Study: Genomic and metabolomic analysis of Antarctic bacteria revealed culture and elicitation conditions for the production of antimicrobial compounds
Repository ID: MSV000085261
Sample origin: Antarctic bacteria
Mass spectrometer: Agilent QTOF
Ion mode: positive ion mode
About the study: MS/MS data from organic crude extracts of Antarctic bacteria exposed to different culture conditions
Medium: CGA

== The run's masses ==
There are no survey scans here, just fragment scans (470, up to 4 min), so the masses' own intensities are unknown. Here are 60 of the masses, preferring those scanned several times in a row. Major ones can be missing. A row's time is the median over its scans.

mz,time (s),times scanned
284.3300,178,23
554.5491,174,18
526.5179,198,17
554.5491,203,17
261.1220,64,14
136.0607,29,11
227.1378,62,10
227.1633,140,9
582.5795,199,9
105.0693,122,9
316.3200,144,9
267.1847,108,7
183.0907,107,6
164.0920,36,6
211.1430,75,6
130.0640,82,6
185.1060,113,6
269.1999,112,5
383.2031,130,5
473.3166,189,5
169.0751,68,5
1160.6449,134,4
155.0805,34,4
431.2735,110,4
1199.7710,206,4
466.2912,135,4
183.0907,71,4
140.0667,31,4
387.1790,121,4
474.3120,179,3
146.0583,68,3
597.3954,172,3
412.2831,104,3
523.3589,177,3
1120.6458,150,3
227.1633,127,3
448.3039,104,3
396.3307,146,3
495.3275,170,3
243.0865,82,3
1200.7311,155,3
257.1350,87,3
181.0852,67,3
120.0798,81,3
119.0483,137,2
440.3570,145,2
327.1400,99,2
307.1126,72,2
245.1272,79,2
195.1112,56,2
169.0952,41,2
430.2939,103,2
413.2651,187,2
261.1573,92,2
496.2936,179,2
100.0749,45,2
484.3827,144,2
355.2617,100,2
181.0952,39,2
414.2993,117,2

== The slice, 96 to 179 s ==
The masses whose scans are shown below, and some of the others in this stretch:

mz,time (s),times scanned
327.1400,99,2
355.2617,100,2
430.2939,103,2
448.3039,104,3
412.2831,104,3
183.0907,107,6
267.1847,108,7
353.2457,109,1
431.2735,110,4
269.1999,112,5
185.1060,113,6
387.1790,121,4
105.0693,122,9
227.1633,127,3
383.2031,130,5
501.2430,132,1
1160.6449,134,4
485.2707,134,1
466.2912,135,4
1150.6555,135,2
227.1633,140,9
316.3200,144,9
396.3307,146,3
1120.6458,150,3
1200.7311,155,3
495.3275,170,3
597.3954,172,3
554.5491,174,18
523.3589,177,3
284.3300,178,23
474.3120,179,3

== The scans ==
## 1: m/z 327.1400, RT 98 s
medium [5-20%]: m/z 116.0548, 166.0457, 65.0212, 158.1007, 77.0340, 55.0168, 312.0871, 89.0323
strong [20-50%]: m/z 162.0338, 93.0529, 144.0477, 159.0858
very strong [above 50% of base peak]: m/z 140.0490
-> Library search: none. No confident formula. Small ions: 93.0529 C3H9O3+, 55.0168 C3H3O+.

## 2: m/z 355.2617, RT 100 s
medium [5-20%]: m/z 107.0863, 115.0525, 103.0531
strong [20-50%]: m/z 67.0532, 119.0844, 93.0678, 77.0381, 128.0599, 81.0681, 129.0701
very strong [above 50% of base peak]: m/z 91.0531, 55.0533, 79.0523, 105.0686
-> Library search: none. No confident formula. Small ions: 129.0701 C10H9+, 107.0863 C8H11+, 55.0533 C4H7+.

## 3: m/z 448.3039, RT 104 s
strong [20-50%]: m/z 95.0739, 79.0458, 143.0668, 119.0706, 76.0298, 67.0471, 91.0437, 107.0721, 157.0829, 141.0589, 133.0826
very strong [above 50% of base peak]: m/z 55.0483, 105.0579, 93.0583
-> Ion formula C26H42NO5+; adduct and structure open. A better scan would help confirm this. Much of the strong signal is not assigned to this ion.

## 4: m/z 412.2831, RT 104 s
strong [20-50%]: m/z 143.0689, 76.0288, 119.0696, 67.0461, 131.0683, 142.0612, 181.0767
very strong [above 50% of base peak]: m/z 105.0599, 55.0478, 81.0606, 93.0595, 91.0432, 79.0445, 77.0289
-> Tentative composition C26H38NO3+. This ion alone may not settle the call. Much of the strong signal is not assigned to this ion.

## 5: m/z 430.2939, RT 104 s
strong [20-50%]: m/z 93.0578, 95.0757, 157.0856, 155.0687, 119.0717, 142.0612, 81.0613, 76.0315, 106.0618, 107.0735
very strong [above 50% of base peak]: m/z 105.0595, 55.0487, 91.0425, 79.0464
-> Tentative composition C26H40NO4+. A better scan would help confirm this. Much of the strong signal is not assigned to this ion.

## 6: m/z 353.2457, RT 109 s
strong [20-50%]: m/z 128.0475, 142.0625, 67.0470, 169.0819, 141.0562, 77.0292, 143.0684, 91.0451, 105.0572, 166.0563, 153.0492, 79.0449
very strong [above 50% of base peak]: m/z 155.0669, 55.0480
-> Tentative composition C24H33O2+. A better scan would help confirm this. Much of the strong signal is not assigned to this ion.

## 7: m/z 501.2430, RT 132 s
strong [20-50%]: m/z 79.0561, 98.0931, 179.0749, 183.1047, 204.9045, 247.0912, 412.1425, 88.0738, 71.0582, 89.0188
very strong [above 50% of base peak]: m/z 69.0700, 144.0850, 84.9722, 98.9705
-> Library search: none. No confident formula. Small ions: 88.0738 C4H10NO+, 69.0700 C5H9+.

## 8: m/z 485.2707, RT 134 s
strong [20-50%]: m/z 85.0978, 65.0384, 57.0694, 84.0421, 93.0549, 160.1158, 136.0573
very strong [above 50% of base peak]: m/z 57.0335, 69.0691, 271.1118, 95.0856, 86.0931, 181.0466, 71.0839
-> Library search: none. No confident formula. Small ions: 95.0856 C7H11+, 71.0839 C5H11+, 69.0691 C5H9+, 57.0694 C4H9+, 57.0335 C3H5O+.

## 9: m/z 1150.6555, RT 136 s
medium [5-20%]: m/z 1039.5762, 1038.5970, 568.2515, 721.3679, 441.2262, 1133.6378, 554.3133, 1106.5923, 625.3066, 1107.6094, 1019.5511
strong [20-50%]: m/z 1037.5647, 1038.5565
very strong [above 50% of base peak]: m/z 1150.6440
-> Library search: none. No confident formula. Mass differences fit NH3 to 1133.6378.

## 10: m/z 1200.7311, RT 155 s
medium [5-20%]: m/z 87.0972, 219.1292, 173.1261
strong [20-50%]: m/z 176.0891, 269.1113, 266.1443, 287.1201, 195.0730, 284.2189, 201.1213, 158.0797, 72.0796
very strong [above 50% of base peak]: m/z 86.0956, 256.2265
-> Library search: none. No confident formula. Small ions: 86.0956 C5H12N+, 72.0796 C4H10N+. Often a marker: 86.0956 (leucine or isoleucine immonium); isomers are possible.

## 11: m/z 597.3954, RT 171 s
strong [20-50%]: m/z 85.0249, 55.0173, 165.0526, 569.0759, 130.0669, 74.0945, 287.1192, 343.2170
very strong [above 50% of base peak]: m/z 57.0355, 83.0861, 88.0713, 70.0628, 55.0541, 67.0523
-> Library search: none. No confident formula. Small ions: 83.0861 C6H11+, 55.0541 C4H7+, 55.0173 C3H3O+.

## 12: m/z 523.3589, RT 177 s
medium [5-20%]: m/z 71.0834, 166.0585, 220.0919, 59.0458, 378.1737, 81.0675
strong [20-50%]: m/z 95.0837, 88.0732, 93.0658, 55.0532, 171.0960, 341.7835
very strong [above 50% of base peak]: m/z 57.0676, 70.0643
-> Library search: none. No confident formula. Small ions: 70.0643 C4H8N+, 55.0532 C4H7+. Often a marker: 70.0643 (proline immonium); isomers are possible.

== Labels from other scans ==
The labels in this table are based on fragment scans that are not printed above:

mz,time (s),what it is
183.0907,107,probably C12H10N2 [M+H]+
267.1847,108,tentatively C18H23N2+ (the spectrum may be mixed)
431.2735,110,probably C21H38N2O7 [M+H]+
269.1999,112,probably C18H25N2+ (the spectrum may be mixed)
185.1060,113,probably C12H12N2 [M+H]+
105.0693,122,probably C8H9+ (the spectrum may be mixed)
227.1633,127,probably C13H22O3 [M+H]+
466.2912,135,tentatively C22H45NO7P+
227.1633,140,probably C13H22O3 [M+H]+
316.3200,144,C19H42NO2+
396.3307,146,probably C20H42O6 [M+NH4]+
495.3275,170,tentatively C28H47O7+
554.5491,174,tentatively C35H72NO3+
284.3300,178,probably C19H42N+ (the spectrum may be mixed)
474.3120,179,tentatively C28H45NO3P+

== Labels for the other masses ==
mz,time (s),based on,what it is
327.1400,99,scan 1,not assigned
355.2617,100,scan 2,not assigned
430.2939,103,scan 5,tentatively C26H40NO4+ (the spectrum may be mixed)
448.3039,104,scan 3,probably C26H42NO5+ (the spectrum may be mixed)
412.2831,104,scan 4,tentatively C26H38NO3+ (the spectrum may be mixed)
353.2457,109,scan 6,tentatively C24H33O2+ (the spectrum may be mixed)
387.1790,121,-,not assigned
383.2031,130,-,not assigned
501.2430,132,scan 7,not assigned
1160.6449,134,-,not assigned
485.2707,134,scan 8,not assigned
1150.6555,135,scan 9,not assigned
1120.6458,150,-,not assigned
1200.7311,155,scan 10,not assigned
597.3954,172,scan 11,not assigned
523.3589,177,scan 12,not assigned